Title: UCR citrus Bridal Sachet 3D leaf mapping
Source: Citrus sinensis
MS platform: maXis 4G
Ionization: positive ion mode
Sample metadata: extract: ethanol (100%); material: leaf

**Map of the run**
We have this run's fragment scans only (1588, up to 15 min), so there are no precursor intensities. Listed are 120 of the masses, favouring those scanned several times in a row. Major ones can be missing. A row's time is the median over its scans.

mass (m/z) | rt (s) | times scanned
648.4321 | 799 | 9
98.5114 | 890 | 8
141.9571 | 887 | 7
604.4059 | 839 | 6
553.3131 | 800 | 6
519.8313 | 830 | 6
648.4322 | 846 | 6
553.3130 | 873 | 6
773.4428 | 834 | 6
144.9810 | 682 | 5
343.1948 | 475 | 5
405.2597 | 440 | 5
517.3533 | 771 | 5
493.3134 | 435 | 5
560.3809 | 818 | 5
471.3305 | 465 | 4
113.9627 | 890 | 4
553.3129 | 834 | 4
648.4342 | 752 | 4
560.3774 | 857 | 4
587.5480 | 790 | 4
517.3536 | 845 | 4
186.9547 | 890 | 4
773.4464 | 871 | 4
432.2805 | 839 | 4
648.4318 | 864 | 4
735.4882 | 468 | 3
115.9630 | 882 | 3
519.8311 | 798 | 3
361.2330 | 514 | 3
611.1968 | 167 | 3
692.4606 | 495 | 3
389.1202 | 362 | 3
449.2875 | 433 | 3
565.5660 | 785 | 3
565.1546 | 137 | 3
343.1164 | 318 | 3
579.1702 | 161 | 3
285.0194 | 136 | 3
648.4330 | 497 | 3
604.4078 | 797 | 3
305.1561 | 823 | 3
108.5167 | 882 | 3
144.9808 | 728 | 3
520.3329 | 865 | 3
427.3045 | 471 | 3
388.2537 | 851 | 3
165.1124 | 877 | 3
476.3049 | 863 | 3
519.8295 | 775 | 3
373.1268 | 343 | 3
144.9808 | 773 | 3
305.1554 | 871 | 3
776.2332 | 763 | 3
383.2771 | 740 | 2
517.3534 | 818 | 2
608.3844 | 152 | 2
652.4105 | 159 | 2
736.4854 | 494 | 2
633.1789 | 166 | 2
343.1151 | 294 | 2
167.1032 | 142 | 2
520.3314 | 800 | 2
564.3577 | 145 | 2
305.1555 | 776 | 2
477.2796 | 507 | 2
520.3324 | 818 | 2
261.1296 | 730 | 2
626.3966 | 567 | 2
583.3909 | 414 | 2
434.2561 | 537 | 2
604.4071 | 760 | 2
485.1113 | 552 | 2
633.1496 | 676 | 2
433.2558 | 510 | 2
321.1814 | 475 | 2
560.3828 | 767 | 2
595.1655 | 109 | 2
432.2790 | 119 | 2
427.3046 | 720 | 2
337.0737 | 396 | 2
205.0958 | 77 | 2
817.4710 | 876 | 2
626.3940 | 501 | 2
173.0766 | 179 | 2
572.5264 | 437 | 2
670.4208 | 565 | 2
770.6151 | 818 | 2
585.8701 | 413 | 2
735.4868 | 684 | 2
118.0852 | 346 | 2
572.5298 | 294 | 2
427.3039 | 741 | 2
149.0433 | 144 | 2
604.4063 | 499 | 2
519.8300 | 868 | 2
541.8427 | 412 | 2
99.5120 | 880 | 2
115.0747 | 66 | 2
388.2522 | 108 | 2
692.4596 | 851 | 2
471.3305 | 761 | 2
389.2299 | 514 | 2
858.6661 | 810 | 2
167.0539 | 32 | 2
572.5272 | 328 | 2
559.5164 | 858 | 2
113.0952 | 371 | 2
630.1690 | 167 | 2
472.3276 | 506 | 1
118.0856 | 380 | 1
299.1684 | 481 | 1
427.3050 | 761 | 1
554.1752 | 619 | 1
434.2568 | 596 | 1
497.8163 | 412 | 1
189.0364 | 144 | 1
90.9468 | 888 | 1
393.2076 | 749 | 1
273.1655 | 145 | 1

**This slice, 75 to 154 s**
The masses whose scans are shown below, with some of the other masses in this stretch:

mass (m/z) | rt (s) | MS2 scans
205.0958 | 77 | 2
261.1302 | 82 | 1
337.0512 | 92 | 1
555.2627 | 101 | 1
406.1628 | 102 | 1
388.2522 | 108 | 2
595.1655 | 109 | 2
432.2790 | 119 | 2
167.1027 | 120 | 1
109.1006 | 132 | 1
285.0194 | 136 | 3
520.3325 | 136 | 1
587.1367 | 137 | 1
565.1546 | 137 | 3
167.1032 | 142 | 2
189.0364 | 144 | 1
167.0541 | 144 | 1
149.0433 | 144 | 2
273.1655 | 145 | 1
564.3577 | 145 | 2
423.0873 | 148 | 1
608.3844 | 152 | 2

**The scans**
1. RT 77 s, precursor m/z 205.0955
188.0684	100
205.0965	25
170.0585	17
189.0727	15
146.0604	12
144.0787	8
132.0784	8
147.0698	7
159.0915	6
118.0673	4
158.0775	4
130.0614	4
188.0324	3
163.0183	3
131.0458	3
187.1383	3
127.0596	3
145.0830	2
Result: [M+H]+ of C11H12N2O2, probably Tryptophan, NC(Cc1c[nH]c2ccccc12)C(=O)O. A better scan would help confirm this. Confidence 0.72.
Assigned peaks: 205.0965: C11H13N2O2+ precursor; 188.0684: C11H10NO2+ (NH3 lost); 170.0585: C11H8NO+ (H2O + NH3 lost); 159.0915: C10H11N2+ tryptophan immonium; 146.0604: C9H8NO+ (C2H5NO lost); 144.0787: C10H10N+ (CH3NO2 lost)
Ranked candidates for C11H12N2O2 [M+H]+: Tryptophan, NC(Cc1c[nH]c2ccccc12)C(=O)O (72%); other (28%)

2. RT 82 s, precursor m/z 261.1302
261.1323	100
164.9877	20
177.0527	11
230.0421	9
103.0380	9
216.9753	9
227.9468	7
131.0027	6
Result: Ion formula probably C10H22NaO6+. Another ion of the same compound would help confirm this.

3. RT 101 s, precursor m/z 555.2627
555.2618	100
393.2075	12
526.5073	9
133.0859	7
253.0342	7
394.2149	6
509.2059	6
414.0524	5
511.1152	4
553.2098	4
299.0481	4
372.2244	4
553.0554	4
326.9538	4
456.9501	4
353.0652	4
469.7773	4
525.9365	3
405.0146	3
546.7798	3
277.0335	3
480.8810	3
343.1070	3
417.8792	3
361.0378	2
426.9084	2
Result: The ion is C22H44NaO14+. Another ion of the same compound would help confirm this.

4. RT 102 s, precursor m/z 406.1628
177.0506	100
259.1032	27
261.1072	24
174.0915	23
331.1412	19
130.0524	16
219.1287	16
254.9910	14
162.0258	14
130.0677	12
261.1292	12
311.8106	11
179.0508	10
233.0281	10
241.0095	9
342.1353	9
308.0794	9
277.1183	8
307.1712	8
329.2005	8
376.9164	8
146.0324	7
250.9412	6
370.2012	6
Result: Ion formula probably C24H24NO5+. A better scan would help confirm this. Some main peaks are unassigned, so the spectrum may be mixed.

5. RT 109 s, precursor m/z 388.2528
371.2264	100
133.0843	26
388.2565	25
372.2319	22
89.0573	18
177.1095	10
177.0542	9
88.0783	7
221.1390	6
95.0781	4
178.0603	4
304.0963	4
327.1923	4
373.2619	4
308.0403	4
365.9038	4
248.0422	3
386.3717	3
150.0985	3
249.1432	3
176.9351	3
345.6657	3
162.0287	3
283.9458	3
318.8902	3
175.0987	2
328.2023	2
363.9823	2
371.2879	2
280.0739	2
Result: [M+NH4]+ of C16H34O9, probably Octaethylene glycol, OCCOCCOCCOCCOCCOCCOCCOCCO. Confidence 0.85. Likely class: Organooxygen compounds. A better scan would help confirm this.
Assigned peaks: 388.2565: C16H38NO9+ precursor; 371.2264: C16H35O9+ (NH3 lost); 177.0542: C10H9O3+; 133.0843: C6H13O3+ (*CCOCCOCCO)
Ranked candidates for C16H34O9 [M+NH4]+: Octaethylene glycol, OCCOCCOCCOCCOCCOCCOCCOCCO (85%); other (15%)

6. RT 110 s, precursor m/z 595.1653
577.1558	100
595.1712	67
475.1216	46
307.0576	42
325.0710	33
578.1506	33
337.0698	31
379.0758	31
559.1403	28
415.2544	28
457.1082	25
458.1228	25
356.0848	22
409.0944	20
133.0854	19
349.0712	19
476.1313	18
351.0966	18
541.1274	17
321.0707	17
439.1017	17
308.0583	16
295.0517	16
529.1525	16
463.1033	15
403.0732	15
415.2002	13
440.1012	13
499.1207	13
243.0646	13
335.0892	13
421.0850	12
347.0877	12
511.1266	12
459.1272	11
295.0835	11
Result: Mass differences fit H2O to 577.1558, 2 H2O to 559.1403. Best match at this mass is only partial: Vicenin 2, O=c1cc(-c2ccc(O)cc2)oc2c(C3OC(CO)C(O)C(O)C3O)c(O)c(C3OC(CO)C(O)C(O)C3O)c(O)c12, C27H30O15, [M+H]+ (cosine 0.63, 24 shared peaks).

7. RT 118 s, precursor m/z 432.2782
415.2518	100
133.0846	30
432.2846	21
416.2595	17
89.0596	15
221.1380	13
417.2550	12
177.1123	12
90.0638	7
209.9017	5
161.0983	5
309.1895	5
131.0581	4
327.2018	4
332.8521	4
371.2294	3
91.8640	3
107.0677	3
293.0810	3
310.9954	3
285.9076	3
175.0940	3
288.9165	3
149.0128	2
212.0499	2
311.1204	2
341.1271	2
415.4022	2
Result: [M+NH4]+ of C18H38O10, probably Nonaethylene glycol, OCCOCCOCCOCCOCCOCCOCCOCCOCCO. Confidence 0.85.
Assigned peaks: 415.2518: C18H39O10+ (NH3 lost); 327.2018: C14H31O8+ (*OCCOCCOCCOCCOCCOCCOCCO); 221.1380: C10H21O5+ (*CCOCCOCCOCCOCCO); 133.0846: C6H13O3+ (*CCOCCOCCO); 89.0596: C4H9O2+ (*CCOCCO)
Ranked candidates for C18H38O10 [M+NH4]+: Nonaethylene glycol, OCCOCCOCCOCCOCCOCCOCCOCCOCCO (85%); other (15%)

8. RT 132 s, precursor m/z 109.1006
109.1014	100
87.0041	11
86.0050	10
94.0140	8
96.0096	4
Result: Ion formula probably C8H13+. A better scan would help confirm this.

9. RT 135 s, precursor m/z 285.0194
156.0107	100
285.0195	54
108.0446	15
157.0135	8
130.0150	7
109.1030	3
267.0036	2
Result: [M+H]+ of C10H9ClN4O2S, probably Sulfachloropyridazine, Nc1ccc(S(=O)(=O)Nc2ccc(Cl)nn2)cc1. Confidence 0.88. Likely class: Benzene and substituted derivatives.
Assigned peaks: 285.0195: C10H10ClN4O2S+ precursor; 156.0107: C6H6NO2S+ (*S(=O)(=O)c1ccc(N)cc1); 130.0150: C4H5ClN3+ (*Nc1ccc(Cl)nn1); 108.0446: C6H6NO+
Ranked candidates for C10H9ClN4O2S [M+H]+: Sulfachloropyridazine, Nc1ccc(S(=O)(=O)Nc2ccc(Cl)nn2)cc1 (88%); Sulfaclozine, Nc1ccc(S(=O)(=O)Nc2cncc(Cl)n2)cc1 (4%); other (8%)

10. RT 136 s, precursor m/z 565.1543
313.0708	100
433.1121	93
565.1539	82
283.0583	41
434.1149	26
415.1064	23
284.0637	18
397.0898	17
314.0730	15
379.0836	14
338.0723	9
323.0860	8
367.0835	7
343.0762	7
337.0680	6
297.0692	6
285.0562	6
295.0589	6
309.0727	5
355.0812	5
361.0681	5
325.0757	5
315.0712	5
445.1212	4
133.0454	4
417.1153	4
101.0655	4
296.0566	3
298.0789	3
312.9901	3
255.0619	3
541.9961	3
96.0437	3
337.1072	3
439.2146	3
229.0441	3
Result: Ion C26H29O14+, likely [M+H]+ of C26H28O14; structure open. Confidence 0.97. Likely class: Flavonoids.
Assigned peaks: 565.1539: C26H29O14+ precursor; 433.1121: C21H21O10+; 415.1064: C14H23O14+; 397.0898: C21H17O8+; 379.0836: C14H19O12+; 355.0812: C19H15O7+; 337.0680: C19H13O6+; 325.0757: C11H17O11+; 315.0712: C13H15O9+; 313.0708: C17H13O6+; 309.0727: C18H13O5+; 295.0589: C17H11O5+; 283.0583: C16H11O5+
Ranked candidates for C26H28O14 [M+H]+: Isovitexin 2''-O-arabinoside, O=c1cc(-c2ccc(O)cc2)oc2cc(O)c(C3OC(CO)C(O)C(O)C3OC3OCC(O)C(O)C3O)c(O)c12 (10%); O=c1cc(-c2ccc(O)cc2)oc2c(C3OC(CO)C(O)C(O)C3OC3OCC(O)C(O)C3O)c(O)cc(O)c12 (6%); O=c1cc(-c2ccc(O)cc2)oc2c(C3OC(CO)C(O)C(O)C3OC3OC(CO)C(O)C3O)c(O)cc(O)c12 (4%); other (80%)

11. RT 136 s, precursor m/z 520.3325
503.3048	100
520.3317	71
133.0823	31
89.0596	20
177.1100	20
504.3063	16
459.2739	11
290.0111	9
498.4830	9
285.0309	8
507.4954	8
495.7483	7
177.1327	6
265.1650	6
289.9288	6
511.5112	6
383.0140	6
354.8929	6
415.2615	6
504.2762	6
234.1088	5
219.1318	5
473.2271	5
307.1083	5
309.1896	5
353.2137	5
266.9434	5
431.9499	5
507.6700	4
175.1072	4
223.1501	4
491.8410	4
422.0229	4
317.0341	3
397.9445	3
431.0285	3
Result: Tentatively undecaethylene glycol, OCCOCCOCCOCCOCCOCCOCCOCCOCCOCCOCCO (C22H46O12, [M+NH4]+). Confidence 0.52.
Assigned peaks: 520.3317: C22H50NO12+ precursor; 503.3048: C22H47O12+ (NH3 lost); 459.2739: C20H43O11+ (C2H7NO lost); 265.1650: C12H25O6+; 89.0596: C4H9O2+
Ranked candidates for C22H46O12 [M+NH4]+: undecaethylene glycol, OCCOCCOCCOCCOCCOCCOCCOCCOCCOCCOCCO (52%); other (48%)

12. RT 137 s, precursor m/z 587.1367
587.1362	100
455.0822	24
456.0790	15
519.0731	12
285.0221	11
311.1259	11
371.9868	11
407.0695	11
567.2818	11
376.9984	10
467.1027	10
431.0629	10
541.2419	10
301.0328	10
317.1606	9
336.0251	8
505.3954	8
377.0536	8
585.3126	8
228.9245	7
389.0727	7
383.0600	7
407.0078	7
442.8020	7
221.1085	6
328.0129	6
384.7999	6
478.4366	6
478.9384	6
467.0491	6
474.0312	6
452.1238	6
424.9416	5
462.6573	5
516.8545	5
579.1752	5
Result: Comes out with scan 10, and the two masses fit one molecule, C26H28O14, as [M+H]+ there and [M+Na]+ here. So this ion is probably C26H28NaO14+.

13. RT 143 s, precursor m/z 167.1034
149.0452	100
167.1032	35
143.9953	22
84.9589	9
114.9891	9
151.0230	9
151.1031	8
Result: Reads as siloxane background ion. Confidence 0.95.

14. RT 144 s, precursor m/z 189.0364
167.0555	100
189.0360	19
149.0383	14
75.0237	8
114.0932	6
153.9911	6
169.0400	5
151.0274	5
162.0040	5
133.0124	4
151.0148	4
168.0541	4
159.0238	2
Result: Reads as siloxane background ion. Confidence 0.95.

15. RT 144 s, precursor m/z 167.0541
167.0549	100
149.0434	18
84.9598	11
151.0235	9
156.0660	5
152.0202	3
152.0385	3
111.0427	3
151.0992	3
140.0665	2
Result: Ion formula probably C5H11O6+. A better scan would help confirm this.

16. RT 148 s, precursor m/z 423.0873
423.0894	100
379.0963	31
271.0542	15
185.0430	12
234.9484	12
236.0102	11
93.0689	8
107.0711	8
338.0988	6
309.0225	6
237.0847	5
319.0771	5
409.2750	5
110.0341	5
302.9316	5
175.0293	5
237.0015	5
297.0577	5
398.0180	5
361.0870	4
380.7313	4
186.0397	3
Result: Ion formula probably C17H20NaO11+. A better scan would help confirm this. Confidence 0.80.
Assigned peaks: 423.0894: C17H20NaO11+ precursor; 379.0963: C16H20NaO9+ (CO2 lost); 361.0870: C16H18NaO8+ (CH2O3 lost); 271.0542: C13H12NaO5+; 107.0711: C4H11O3+; 93.0689: C7H9+

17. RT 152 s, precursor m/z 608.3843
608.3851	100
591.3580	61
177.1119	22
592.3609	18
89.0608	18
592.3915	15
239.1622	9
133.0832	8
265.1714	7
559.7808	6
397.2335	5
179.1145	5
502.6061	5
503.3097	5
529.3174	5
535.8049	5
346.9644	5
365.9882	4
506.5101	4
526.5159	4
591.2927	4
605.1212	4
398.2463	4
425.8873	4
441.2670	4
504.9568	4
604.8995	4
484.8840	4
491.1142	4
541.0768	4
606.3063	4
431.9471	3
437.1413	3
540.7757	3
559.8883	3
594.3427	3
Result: [M+NH4]+ of C26H54O14, probably HO-PEG13-OH, OCCOCCOCCOCCOCCOCCOCCOCCOCCOCCOCCOCCOCCO. Confidence 0.80. Likely class: Organooxygen compounds. A better scan would help confirm this.
Assigned peaks: 608.3851: C26H58NO14+ precursor; 591.3580: C26H55O14+ (NH3 lost); 529.3174: C24H49O12+ (*CCOCCOCCOCCOCCOCCOCCOCCOCCOCCOCCOCCO); 239.1622: C14H23O3+; 89.0608: C4H9O2+ (*CCOCCO)
Ranked candidates for C26H54O14 [M+NH4]+: HO-PEG13-OH, OCCOCCOCCOCCOCCOCCOCCOCCOCCOCCOCCOCCOCCO (80%); other (20%)

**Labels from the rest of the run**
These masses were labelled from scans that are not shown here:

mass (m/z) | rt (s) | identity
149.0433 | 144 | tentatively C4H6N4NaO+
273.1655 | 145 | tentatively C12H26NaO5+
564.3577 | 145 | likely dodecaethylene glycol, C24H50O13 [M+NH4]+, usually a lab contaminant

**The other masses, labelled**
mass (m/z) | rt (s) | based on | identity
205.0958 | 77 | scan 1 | likely Tryptophan, C11H12N2O2 [M+H]+
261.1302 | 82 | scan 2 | tentatively C10H22NaO6+
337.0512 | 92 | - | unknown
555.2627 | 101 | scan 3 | probably C22H44NaO14+
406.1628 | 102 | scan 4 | tentatively C24H24NO5+ (the spectrum may be mixed)
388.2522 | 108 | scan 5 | likely Octaethylene glycol, C16H34O9 [M+NH4]+, usually a lab contaminant
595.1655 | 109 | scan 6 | unknown
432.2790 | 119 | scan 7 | likely Nonaethylene glycol, C18H38O10 [M+NH4]+, usually a lab contaminant
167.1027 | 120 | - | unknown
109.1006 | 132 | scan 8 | tentatively C8H13+
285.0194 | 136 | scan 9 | likely Sulfachloropyridazine, C10H9ClN4O2S [M+H]+, often an added standard
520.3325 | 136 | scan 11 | tentatively undecaethylene glycol, C22H46O12 [M+NH4]+, usually a lab contaminant
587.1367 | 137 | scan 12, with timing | probably [M+Na]+ of the molecule that gives 565.1546 (C26H28O14)
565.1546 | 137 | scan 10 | probably C26H28O14 [M+H]+
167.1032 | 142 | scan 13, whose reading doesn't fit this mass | unknown
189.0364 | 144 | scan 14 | probably a siloxane background ion
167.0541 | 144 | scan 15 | tentatively C5H11O6+
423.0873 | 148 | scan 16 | tentatively C17H20NaO11+
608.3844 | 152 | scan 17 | likely HO-PEG13-OH, C26H54O14 [M+NH4]+, usually a lab contaminant

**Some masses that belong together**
- At 137 s, 2 masses probably come from one molecule, C26H28O14: 565.1546 [M+H]+ and 587.1367 [M+Na]+.